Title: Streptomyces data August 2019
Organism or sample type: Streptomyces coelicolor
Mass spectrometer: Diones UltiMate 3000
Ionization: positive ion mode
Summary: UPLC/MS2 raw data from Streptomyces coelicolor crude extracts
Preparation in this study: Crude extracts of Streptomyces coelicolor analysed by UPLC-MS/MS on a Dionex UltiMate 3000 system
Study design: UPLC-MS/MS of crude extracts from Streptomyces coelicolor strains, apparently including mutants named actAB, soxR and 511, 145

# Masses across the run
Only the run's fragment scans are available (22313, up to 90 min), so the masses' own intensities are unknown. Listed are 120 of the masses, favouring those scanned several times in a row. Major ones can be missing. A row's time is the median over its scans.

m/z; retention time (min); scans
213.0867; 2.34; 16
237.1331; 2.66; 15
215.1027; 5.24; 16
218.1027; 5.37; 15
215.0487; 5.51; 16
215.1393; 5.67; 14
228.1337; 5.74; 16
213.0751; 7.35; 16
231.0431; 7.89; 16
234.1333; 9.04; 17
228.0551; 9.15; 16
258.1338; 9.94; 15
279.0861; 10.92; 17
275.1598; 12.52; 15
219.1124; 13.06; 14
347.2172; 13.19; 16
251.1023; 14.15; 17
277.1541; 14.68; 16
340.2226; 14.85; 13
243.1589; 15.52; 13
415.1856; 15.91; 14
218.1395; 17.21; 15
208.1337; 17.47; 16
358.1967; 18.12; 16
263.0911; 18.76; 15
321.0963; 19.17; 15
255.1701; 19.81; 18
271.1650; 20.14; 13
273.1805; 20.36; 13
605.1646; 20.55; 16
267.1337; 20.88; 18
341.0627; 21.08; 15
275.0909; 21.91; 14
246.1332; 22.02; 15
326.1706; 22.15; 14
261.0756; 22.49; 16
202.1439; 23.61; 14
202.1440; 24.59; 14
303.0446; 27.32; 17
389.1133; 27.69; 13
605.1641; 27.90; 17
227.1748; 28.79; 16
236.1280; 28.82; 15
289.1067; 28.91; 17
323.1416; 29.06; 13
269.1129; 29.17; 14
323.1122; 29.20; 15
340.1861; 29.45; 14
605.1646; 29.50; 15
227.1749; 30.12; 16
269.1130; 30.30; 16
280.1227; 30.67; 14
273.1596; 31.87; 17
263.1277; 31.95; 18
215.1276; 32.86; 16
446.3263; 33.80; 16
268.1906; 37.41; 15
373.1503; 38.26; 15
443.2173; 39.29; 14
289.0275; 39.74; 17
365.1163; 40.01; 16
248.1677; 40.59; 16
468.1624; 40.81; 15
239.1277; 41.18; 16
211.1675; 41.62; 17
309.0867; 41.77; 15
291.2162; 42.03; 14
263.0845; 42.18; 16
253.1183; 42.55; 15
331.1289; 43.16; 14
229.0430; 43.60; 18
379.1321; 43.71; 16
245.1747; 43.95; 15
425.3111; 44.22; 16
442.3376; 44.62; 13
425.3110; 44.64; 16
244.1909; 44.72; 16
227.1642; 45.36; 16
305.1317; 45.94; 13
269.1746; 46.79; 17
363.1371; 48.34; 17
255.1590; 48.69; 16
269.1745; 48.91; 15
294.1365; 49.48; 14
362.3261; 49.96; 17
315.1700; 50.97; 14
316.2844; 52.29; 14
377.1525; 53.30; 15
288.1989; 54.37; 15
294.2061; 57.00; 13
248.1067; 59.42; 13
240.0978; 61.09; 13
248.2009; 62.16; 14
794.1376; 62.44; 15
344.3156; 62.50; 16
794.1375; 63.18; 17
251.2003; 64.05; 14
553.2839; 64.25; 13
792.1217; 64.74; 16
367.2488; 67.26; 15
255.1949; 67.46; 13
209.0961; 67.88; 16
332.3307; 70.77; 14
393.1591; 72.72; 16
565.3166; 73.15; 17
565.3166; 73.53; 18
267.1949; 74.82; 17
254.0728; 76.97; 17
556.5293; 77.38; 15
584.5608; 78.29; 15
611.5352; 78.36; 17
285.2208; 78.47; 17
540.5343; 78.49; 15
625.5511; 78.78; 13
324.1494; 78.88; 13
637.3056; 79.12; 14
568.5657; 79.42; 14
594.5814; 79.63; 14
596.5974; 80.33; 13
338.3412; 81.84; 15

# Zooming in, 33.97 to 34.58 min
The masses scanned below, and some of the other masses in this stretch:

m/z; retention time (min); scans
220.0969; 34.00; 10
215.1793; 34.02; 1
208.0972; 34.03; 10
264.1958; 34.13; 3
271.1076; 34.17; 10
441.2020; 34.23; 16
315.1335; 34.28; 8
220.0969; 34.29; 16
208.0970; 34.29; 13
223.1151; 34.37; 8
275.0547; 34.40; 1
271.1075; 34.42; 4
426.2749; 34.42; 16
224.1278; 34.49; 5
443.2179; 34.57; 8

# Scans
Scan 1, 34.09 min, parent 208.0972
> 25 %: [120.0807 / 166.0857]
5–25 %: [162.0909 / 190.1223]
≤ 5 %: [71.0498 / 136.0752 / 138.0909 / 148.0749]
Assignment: Losses from the precursor: C2H2O to 166.0857, CH2O2 to 162.0909. Assigned product ions: 166.0857 C9H12NO2+, 120.0807 C8H10N+. Likely N-acetylphenylalanine, CC(=O)NC(Cc1ccccc1)C(=O)O or a close isomer (C11H13NO3, [M+H]+). Likely class: Carboxylic acids and derivatives.
Structure candidates for C11H13NO3 [M+H]+, most likely first:
N-acetylphenylalanine, CC(=O)NC(Cc1ccccc1)C(=O)O 0.46
none of these 0.54

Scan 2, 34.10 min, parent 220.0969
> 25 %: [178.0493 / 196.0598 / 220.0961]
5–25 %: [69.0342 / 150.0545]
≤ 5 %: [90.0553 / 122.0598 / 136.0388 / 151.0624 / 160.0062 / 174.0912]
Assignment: Losses from the precursor: C3H6 to 178.0493. Tentative composition C12H14NO3+.

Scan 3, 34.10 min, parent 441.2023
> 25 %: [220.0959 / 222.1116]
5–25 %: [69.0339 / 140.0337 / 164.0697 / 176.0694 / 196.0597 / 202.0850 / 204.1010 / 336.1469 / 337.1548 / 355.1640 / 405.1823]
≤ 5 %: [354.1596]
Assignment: Tentative composition C24H29N2O6+.

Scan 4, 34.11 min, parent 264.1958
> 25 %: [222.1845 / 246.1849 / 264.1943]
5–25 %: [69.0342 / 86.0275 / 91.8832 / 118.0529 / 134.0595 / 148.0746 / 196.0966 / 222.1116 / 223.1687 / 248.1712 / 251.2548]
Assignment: Losses from the precursor: H2O to 246.1849, C2H2O to 222.1845. Likely formula C16H25NO2 ([M+H]+, ion C16H26NO2+). A better scan would help confirm this.
Structure candidates for C16H25NO2 [M+H]+, most likely first:
CCCCCC(O)C=CCNc1ccc(OC)cc1 0.06
2-(2-ethylhexylamino)-3-methylbenzoic acid, CCCCC(CC)CNc1c(C)cccc1C(=O)O 0.04
none of these 0.90

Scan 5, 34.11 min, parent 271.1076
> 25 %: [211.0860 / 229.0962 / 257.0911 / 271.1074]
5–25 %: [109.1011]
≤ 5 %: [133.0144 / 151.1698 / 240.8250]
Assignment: Peaks explained: 257.0911 C14H13N2O3+, 229.0962 C13H13N2O2+, 211.0860 C13H11N2O+. Likely formula C15H14N2O3 ([M+H]+, ion C15H15N2O3+).
Structure candidates for C15H14N2O3 [M+H]+, most likely first:
Sphecoline C, COC(=O)c1cc2c([nH]c3ccccc32)c(C(C)O)n1 0.14
COC(=O)c1cc2c([nH]c3ccccc32)c(CCO)n1 (in silico) 0.04
none of these 0.82

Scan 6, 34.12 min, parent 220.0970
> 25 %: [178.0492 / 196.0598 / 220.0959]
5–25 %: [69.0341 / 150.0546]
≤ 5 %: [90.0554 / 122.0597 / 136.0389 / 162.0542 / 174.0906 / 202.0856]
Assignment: Losses from the precursor: C3H6 to 178.0492. Assigned ions: 178.0492 C9H8NO3+, 69.0341 C4H5O+. Tentative composition C12H14NO3+.

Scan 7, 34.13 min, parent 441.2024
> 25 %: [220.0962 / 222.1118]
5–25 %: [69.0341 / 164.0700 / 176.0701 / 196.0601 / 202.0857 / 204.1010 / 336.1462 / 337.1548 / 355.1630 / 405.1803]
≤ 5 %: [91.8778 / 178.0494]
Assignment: Tentative composition C24H29N2O6+.

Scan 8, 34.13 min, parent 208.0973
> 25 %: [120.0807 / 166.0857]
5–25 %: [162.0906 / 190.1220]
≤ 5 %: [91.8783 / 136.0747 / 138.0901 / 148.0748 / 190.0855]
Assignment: Losses from the precursor: C2H2O to 166.0857, CH2O2 to 162.0906. Likely N-acetylphenylalanine, CC(=O)NC(Cc1ccccc1)C(=O)O or a close isomer (C11H13NO3, [M+H]+). Likely class: Carboxylic acids and derivatives.
Structure candidates for C11H13NO3 [M+H]+, most likely first:
N-acetylphenylalanine, CC(=O)NC(Cc1ccccc1)C(=O)O 0.46
none of these 0.54

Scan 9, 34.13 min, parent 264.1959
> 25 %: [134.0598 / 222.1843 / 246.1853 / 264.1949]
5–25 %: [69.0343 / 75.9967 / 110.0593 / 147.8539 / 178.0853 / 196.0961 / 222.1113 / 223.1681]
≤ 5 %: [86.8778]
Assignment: Losses from the precursor: H2O to 246.1853, C2H2O to 222.1843. Likely formula C16H25NO2 ([M+H]+, ion C16H26NO2+). A better scan would help confirm this.
Structure candidates for C16H25NO2 [M+H]+, most likely first:
CCCCCC(O)C=CCNc1ccc(OC)cc1 0.06
2-(2-ethylhexylamino)-3-methylbenzoic acid, CCCCC(CC)CNc1c(C)cccc1C(=O)O 0.04
none of these 0.90

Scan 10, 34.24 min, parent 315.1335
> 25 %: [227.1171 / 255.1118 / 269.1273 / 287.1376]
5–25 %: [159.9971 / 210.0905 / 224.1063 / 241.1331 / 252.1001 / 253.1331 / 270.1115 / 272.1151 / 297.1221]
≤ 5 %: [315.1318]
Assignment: Assigned ions: 287.1376 C16H19N2O3+, 269.1273 C16H17N2O2+, 255.1118 C15H15N2O2+, 227.1171 C14H15N2O+. Likely formula C17H18N2O4 ([M+H]+, ion C17H19N2O4+).
Structure candidates for C17H18N2O4 [M+H]+, most likely first:
C=CC1=C(C)C(=O)NC1=Cc1[nH]c(C=O)c(CCC(=O)O)c1C 0.18
C=CC1=C(C)C(=Cc2[nH]c(C=O)c(CCC(=O)O)c2C)NC1=O 0.09
none of these 0.73

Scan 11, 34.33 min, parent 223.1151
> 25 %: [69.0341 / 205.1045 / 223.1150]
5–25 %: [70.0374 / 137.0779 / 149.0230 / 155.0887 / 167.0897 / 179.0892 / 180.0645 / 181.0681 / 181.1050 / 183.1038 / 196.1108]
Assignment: Losses from the precursor: H2O to 205.1045, C2H2O to 181.1050, C3H6 to 181.0681. Fragments with one fitting formula: 69.0341 C4H5O+.

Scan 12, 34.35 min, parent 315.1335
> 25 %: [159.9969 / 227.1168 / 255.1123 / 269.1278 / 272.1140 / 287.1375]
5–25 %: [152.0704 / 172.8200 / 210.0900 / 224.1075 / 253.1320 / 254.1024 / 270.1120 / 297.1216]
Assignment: Assigned ions: 269.1278 C16H17N2O2+, 255.1123 C15H15N2O2+, 227.1168 C14H15N2O+. Likely formula C17H18N2O4 ([M+H]+, ion C17H19N2O4+).
Structure candidates for C17H18N2O4 [M+H]+, most likely first:
C=CC1=C(C)C(=O)NC1=Cc1[nH]c(C=O)c(CCC(=O)O)c1C 0.18
C=CC1=C(C)C(=Cc2[nH]c(C=O)c(CCC(=O)O)c2C)NC1=O 0.09
none of these 0.73

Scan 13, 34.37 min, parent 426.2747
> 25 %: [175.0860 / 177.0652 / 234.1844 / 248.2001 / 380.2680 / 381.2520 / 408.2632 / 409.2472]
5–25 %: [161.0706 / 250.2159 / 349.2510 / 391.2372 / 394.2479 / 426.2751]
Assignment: Assigned ions: 380.2680 C24H34N3O+, 175.0860 C10H11N2O+. Ion formula C25H36N3O3+; adduct and structure open.

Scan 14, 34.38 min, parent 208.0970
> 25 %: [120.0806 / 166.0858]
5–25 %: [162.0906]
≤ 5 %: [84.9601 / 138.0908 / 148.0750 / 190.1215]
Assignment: Fragment formulas: 166.0858 C9H12NO2+, 162.0906 C10H12NO+, 120.0806 C8H10N+. C11H13NO3, seen as [M+H]+. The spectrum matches N-acetylphenylalanine, CC(=O)NC(Cc1ccccc1)C(=O)O (MSI level 2). Class: Organic acids and derivatives > Carboxylic acids and derivatives.

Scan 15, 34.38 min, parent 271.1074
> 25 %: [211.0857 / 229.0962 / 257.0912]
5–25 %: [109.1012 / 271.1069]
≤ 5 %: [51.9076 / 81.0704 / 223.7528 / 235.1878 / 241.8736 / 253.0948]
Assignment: Likely formula C15H14N2O3 ([M+H]+, ion C15H15N2O3+).
Structure candidates for C15H14N2O3 [M+H]+, most likely first:
Sphecoline C, COC(=O)c1cc2c([nH]c3ccccc32)c(C(C)O)n1 0.14
COC(=O)c1cc2c([nH]c3ccccc32)c(CCO)n1 (in silico) 0.04
none of these 0.82

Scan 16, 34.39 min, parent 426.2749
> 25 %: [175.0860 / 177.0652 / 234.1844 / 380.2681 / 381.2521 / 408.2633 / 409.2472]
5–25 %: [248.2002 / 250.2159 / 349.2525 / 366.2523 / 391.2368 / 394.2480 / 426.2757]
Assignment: Ion formula C25H36N3O3+; adduct and structure open.

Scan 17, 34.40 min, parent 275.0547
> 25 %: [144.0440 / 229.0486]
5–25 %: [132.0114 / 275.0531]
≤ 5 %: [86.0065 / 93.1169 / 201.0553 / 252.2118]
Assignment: Ion formula C14H11O6+; adduct and structure open.

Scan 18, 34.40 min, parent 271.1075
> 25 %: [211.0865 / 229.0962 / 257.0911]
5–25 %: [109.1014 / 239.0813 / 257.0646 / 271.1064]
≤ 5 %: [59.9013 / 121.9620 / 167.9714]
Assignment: Likely formula C15H14N2O3 ([M+H]+, ion C15H15N2O3+).
Structure candidates for C15H14N2O3 [M+H]+, most likely first:
Sphecoline C, COC(=O)c1cc2c([nH]c3ccccc32)c(C(C)O)n1 0.14
COC(=O)c1cc2c([nH]c3ccccc32)c(CCO)n1 (in silico) 0.04
none of these 0.82

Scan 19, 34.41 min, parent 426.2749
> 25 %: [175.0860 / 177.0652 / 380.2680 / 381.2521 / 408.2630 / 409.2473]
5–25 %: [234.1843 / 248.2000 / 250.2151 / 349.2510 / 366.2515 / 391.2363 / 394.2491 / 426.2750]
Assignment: Fragments: 409.2473 C25H33N2O3+, 408.2630 C25H34N3O2+, 380.2680 C24H34N3O+, 175.0860 C10H11N2O+. Ion formula C25H36N3O3+; adduct and structure open.

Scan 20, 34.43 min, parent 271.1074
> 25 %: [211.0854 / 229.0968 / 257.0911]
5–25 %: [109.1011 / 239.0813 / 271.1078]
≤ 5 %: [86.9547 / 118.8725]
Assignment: Likely formula C15H14N2O3 ([M+H]+, ion C15H15N2O3+).
Structure candidates for C15H14N2O3 [M+H]+, most likely first:
Sphecoline C, COC(=O)c1cc2c([nH]c3ccccc32)c(C(C)O)n1 0.14
COC(=O)c1cc2c([nH]c3ccccc32)c(CCO)n1 (in silico) 0.04
none of these 0.82

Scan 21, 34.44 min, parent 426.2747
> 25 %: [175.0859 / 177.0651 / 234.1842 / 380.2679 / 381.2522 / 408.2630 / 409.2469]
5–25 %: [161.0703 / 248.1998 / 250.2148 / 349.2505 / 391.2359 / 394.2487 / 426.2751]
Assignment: Ion formula C25H36N3O3+; adduct and structure open.

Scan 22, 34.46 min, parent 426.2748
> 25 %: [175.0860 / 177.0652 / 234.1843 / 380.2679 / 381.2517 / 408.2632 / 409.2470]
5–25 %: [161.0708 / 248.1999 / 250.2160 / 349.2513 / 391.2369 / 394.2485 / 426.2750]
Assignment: Assigned product ions: 409.2470 C25H33N2O3+, 408.2632 C25H34N3O2+, 380.2679 C24H34N3O+, 175.0860 C10H11N2O+. Ion formula C25H36N3O3+; adduct and structure open.

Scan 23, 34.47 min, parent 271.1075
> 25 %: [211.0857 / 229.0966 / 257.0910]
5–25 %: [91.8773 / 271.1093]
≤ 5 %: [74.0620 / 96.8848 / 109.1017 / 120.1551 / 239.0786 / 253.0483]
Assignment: Likely formula C15H14N2O3 ([M+H]+, ion C15H15N2O3+).
Structure candidates for C15H14N2O3 [M+H]+, most likely first:
Sphecoline C, COC(=O)c1cc2c([nH]c3ccccc32)c(C(C)O)n1 0.14
COC(=O)c1cc2c([nH]c3ccccc32)c(CCO)n1 (in silico) 0.04
none of these 0.82

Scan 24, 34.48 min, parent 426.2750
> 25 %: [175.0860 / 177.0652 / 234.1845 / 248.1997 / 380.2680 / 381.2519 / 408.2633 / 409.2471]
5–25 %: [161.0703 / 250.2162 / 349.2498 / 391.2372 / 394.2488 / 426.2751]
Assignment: Ion formula C25H36N3O3+; adduct and structure open.

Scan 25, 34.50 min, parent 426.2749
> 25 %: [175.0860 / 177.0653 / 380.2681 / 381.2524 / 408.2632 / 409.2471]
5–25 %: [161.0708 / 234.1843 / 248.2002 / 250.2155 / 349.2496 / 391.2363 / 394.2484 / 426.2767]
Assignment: Ion formula C25H36N3O3+; adduct and structure open.

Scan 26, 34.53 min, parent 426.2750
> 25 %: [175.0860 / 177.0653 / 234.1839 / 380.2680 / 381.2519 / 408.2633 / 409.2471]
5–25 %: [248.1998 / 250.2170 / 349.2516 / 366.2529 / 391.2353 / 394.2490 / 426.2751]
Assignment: Peaks explained: 409.2471 C25H33N2O3+, 408.2633 C25H34N3O2+, 381.2519 C24H33N2O2+, 380.2680 C24H34N3O+, 177.0653 C9H9N2O2+, 175.0860 C10H11N2O+. Ion formula C25H36N3O3+; adduct and structure open.

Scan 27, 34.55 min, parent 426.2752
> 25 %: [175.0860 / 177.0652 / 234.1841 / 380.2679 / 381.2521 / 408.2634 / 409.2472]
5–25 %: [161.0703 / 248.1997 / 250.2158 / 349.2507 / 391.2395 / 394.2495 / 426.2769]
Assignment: Peaks explained: 409.2472 C25H33N2O3+, 380.2679 C24H34N3O+, 175.0860 C10H11N2O+. Ion formula C25H36N3O3+; adduct and structure open.

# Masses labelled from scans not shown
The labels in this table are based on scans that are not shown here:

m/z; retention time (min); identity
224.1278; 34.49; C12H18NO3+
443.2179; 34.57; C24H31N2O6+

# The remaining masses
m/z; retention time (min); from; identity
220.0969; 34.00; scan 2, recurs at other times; tentatively C12H14NO3+ (perhaps background, or a peak's tail)
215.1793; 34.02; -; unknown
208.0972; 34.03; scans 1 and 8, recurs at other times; likely N-acetylphenylalanine or an isomer, C11H13NO3 [M+H]+ (perhaps background, or a peak's tail)
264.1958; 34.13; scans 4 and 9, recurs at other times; probably C16H25NO2 [M+H]+ (perhaps background, or a peak's tail)
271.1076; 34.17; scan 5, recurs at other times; probably C15H14N2O3 [M+H]+ (perhaps background, or a peak's tail)
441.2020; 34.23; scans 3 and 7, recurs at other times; tentatively C24H29N2O6+ (perhaps background, or a peak's tail)
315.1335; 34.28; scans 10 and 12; probably C17H18N2O4 [M+H]+
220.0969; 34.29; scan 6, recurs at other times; tentatively C12H14NO3+ (perhaps background, or a peak's tail)
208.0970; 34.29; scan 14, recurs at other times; putatively N-acetylphenylalanine, C11H13NO3 [M+H]+ (perhaps background, or a peak's tail)
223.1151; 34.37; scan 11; unknown
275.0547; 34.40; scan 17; C14H11O6+
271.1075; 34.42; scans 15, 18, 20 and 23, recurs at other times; probably C15H14N2O3 [M+H]+ (perhaps background, or a peak's tail)
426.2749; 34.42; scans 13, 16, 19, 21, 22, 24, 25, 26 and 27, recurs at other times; C25H36N3O3+ (perhaps background, or a peak's tail)